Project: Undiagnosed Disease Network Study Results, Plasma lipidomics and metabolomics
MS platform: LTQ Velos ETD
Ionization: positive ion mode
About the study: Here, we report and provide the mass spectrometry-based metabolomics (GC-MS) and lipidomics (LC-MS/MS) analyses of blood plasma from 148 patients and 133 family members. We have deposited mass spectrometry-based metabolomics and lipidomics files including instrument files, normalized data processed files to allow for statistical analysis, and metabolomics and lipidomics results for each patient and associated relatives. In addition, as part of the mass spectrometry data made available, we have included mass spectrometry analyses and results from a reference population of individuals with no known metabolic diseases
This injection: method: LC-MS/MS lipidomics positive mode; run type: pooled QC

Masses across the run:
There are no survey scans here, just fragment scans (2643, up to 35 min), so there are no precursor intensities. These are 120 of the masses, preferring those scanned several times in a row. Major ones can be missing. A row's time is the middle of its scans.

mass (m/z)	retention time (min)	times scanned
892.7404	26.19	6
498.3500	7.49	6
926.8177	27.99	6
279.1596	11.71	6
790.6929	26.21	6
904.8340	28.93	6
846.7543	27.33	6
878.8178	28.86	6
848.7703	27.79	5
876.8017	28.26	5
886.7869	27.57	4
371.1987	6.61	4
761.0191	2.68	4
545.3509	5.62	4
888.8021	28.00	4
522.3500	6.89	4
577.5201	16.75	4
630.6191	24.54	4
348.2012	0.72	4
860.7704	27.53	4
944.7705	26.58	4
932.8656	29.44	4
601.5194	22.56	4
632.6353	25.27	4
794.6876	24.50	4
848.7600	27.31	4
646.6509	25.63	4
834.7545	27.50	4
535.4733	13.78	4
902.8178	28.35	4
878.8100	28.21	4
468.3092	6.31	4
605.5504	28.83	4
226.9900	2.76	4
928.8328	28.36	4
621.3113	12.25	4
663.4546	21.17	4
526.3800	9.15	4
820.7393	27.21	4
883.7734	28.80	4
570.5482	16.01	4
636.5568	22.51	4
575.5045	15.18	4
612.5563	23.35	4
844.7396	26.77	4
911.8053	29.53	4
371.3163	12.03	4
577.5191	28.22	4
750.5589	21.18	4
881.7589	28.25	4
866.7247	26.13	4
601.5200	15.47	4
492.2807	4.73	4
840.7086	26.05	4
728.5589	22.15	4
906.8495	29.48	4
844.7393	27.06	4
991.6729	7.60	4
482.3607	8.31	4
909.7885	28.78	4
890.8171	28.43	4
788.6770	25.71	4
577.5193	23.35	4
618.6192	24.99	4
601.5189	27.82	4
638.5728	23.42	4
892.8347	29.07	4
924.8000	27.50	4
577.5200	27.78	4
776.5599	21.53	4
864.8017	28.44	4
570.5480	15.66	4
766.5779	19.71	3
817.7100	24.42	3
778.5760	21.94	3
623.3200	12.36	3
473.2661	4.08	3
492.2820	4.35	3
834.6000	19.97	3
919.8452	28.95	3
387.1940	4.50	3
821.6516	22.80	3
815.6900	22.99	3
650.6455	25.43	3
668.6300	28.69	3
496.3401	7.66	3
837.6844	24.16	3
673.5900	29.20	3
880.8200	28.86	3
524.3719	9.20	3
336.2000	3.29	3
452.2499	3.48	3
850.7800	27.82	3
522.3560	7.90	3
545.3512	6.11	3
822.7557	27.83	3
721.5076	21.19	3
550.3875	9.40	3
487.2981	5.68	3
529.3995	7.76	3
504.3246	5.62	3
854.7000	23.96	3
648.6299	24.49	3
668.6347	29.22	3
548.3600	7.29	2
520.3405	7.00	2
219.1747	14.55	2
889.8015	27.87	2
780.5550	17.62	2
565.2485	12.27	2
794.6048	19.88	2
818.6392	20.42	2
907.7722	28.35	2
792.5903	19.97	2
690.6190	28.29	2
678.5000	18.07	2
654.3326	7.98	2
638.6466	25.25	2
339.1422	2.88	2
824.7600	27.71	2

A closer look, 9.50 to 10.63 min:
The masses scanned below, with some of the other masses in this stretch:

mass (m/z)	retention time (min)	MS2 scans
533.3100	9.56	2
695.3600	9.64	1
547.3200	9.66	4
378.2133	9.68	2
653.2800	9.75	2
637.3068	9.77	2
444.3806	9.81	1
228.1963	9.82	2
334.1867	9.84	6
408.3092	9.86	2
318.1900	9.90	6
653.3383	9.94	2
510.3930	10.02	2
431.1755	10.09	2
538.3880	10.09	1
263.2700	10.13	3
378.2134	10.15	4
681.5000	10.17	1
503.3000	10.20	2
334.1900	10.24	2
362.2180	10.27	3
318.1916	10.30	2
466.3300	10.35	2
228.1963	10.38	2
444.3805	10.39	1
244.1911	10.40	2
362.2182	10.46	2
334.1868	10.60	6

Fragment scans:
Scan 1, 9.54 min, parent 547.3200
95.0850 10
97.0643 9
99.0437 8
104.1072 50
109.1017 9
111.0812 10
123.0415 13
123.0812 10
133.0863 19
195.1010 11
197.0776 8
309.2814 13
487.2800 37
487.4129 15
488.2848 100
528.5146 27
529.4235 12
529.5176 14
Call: Low-mass fragments fit 133.0863 C6H13O3+, 123.0812 C8H11O+, 111.0812 C7H11O+, 104.1072 C5H14NO+, 95.0850 C7H11+. No formula scored well. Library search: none.

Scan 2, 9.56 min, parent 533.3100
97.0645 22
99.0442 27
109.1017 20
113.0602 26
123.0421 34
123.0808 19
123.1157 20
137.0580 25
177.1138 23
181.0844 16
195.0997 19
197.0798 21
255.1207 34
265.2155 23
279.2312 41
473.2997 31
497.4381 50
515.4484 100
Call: Ion formula probably C28H46NaO8+. A better scan would help confirm this.

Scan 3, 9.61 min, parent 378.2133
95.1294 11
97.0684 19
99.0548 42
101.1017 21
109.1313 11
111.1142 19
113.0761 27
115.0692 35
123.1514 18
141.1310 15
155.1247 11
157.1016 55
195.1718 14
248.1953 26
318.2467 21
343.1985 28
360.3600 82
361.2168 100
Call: Low-mass fragments fit 157.1016 C12H13+, 99.0548 C4H7N2O+. No formula scored well. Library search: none.

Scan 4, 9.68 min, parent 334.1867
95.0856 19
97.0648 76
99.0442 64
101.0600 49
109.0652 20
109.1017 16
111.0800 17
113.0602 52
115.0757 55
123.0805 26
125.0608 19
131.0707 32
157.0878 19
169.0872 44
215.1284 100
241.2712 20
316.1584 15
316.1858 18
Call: C15H28NO7+; most likely C15H24O7 as [M+NH4]+. No structure assigned. A better scan would help confirm this.

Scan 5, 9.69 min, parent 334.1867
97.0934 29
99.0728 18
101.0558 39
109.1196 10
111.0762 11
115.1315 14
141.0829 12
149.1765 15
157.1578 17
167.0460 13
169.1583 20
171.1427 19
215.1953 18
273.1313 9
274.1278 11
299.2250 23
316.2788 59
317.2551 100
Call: The ion is C15H28NO7+. A better scan would help confirm this. Some main peaks are unassigned, so the spectrum may be mixed.

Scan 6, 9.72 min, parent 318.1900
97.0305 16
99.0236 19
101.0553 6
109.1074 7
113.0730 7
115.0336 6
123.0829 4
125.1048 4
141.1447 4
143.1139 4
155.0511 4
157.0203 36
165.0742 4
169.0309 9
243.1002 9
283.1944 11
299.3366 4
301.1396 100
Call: Ion formula probably C15H28NO6+. A better scan would help confirm this. Some main peaks are unassigned, so the spectrum may be mixed.

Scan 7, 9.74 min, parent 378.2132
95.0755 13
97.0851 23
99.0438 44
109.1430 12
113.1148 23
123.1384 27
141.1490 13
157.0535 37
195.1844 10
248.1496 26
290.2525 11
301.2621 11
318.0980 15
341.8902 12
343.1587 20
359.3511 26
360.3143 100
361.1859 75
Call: Neutral losses: NH3 to 361.1859. No formula scored well. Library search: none.

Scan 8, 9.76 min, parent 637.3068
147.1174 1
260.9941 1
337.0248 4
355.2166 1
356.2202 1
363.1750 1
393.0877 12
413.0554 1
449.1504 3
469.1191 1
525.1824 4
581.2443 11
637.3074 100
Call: Neutral losses: C4H8 to 581.2443. Ion formula probably C33H51O8P2+.
Possible structures for C33H50O8P2 [M+H]+ (probability):
CC(C)(C)c1ccc(OP2(=O)OCC3(CO2)COP(=O)(Oc2ccc(C(C)(C)C)cc2C(C)(C)C)OC3)c(C(C)(C)C)c1 47%
not listed 53%

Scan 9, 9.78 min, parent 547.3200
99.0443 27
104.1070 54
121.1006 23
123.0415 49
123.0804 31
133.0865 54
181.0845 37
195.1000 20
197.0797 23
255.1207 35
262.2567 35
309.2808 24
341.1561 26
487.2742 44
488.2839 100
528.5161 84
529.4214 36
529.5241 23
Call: Low-mass fragments fit 133.0865 C6H13O3+, 121.1006 C9H13+, 104.1070 C5H14NO+, 99.0443 C5H7O2+. No formula scored well. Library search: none.

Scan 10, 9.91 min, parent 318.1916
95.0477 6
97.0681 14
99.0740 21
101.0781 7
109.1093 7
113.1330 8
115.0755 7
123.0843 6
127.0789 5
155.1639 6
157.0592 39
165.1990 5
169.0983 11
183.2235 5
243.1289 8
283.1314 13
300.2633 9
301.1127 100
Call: The ion is C15H28NO6+. A better scan would help confirm this. Some main peaks are unassigned, so the spectrum may be mixed.

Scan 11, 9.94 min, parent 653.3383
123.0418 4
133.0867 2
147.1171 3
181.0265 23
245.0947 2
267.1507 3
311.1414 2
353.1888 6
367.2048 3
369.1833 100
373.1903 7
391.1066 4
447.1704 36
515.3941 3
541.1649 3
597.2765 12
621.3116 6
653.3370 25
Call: Neutral losses: C4H8 to 597.2765. Formula candidates: C34H55O8P2+ 0.12. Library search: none.

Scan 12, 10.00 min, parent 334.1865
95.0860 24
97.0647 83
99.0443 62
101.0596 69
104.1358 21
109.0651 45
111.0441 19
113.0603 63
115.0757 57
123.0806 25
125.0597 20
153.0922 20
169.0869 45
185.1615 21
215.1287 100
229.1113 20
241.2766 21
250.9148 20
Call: C15H28NO7+; most likely C15H24O7 as [M+NH4]+. No structure assigned. A better scan would help confirm this.

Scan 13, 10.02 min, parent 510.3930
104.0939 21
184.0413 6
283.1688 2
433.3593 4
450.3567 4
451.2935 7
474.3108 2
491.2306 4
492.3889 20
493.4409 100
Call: Ion formula probably C26H57NO6P+. A better scan would help confirm this. Some main peaks are unassigned, so the spectrum may be mixed.

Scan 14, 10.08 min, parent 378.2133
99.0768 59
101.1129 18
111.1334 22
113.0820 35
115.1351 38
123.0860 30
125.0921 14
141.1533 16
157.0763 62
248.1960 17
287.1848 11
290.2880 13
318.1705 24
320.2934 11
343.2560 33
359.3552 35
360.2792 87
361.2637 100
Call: Low-mass fragments fit 157.0763 C10H9N2+, 113.0820 C4H9N4+. No formula scored well. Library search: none.

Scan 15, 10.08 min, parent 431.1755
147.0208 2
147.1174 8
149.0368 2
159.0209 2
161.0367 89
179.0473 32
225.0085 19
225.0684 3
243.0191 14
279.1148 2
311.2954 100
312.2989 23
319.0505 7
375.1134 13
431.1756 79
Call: Neutral losses: C4H8 to 375.1134. Ion formula probably C20H33O6P2+.

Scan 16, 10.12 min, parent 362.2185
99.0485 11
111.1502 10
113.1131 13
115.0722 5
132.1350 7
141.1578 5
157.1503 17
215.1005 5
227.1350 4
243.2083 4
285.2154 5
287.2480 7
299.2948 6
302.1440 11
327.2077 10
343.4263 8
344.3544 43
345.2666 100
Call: Ion formula probably C17H32NO7+. A better scan would help confirm this. Some main peaks are unassigned, so the spectrum may be mixed.

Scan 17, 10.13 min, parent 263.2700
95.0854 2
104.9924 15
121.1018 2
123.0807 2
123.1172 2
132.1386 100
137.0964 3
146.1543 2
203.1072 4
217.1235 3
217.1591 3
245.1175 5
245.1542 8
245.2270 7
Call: Ion formula probably C14H35N2O2+.

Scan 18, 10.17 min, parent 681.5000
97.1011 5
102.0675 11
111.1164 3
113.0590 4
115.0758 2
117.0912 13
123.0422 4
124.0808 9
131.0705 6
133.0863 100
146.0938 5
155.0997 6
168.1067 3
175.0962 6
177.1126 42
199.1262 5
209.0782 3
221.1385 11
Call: Low-mass fragments fit 133.0863 C6H13O3+, 131.0705 C6H11O3+, 97.1011 C7H13+. No formula scored well. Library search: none.

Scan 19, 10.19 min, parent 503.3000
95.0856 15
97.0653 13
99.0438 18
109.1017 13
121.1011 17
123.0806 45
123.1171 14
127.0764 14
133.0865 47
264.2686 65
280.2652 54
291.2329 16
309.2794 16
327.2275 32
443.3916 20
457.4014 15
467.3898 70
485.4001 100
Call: Ion formula probably C29H43O7+. A better scan would help confirm this.

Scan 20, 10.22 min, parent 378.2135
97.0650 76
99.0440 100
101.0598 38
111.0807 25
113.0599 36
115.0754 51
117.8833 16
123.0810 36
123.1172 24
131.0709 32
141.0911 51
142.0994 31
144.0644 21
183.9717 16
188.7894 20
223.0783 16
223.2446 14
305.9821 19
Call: Ion formula probably C17H32NO8+. This spectrum alone may not be enough to confirm it.

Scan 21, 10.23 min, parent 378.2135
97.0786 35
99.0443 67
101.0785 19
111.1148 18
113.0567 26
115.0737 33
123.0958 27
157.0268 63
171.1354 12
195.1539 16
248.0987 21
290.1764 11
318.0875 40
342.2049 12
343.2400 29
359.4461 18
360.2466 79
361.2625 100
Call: Low-mass fragments fit 99.0443 C5H7O2+. No formula scored well. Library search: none.

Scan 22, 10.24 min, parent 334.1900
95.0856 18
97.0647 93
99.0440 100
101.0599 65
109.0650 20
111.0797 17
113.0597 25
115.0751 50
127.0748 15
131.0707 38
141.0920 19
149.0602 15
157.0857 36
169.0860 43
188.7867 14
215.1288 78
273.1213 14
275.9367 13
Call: Low-mass fragments fit 141.0920 C8H13O2+, 131.0707 C6H11O3+, 95.0856 C7H11+. No formula scored well. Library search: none.

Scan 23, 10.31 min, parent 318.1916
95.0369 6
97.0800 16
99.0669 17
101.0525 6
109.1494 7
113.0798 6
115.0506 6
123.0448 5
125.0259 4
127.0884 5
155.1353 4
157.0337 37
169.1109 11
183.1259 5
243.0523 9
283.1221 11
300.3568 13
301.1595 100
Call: Ion formula probably C15H28NO6+. A better scan would help confirm this. Some main peaks are unassigned, so the spectrum may be mixed.

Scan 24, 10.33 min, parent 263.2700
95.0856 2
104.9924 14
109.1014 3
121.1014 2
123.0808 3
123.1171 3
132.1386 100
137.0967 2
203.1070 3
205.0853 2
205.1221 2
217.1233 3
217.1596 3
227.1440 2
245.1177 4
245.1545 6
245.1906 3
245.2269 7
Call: Ion formula probably C14H35N2O2+.

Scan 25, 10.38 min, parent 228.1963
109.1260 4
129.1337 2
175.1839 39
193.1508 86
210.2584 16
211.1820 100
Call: Ion formula probably C13H26NO2+. A better scan would help confirm this. Some main peaks are unassigned, so the spectrum may be mixed.

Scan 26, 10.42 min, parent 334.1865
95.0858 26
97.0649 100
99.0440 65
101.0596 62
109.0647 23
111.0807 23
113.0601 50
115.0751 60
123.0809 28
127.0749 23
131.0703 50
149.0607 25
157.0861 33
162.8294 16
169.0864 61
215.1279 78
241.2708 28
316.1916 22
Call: Ion formula probably C15H28NO7+. This spectrum alone may not be enough to confirm it.

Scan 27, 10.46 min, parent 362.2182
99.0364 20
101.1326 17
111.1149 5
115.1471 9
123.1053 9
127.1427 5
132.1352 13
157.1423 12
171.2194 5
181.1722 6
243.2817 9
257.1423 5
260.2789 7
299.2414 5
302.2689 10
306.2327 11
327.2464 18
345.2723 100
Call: The ion is C17H32NO7+. A better scan would help confirm this. Some main peaks are unassigned, so the spectrum may be mixed.

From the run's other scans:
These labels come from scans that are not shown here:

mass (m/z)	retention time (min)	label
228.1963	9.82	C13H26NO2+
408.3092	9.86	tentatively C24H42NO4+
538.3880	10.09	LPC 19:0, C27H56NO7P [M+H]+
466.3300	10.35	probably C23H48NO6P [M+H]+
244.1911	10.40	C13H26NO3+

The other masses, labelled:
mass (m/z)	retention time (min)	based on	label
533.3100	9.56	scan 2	tentatively C28H46NaO8+
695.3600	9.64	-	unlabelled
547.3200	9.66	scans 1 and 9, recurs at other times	unlabelled (perhaps background, or a peak's tail)
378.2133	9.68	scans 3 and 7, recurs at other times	unlabelled (perhaps background, or a peak's tail)
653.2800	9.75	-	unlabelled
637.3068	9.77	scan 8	tentatively C33H51O8P2+
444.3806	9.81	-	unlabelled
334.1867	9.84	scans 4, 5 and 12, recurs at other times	probably C15H24O7 [M+NH4]+ (perhaps background, or a peak's tail)
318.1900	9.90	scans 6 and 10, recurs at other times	tentatively C15H28NO6+ (the spectrum may be mixed) (perhaps background, or a peak's tail)
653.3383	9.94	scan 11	unlabelled
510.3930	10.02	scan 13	tentatively C26H57NO6P+ (the spectrum may be mixed)
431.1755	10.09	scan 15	tentatively C20H33O6P2+
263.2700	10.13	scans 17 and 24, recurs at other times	tentatively C14H35N2O2+ (perhaps background, or a peak's tail)
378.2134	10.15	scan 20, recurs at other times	tentatively C17H32NO8+ (perhaps background, or a peak's tail)
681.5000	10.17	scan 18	unlabelled
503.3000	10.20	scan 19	tentatively C29H43O7+
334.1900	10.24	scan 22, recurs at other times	unlabelled (perhaps background, or a peak's tail)
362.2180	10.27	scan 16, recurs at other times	tentatively C17H32NO7+ (the spectrum may be mixed) (perhaps background, or a peak's tail)
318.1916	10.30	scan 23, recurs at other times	tentatively C15H28NO6+ (the spectrum may be mixed) (perhaps background, or a peak's tail)
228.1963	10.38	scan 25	tentatively C13H26NO2+ (the spectrum may be mixed)
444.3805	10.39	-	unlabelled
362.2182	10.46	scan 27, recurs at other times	probably C17H32NO7+ (the spectrum may be mixed) (perhaps background, or a peak's tail)
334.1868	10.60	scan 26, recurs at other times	tentatively C15H28NO7+ (perhaps background, or a peak's tail)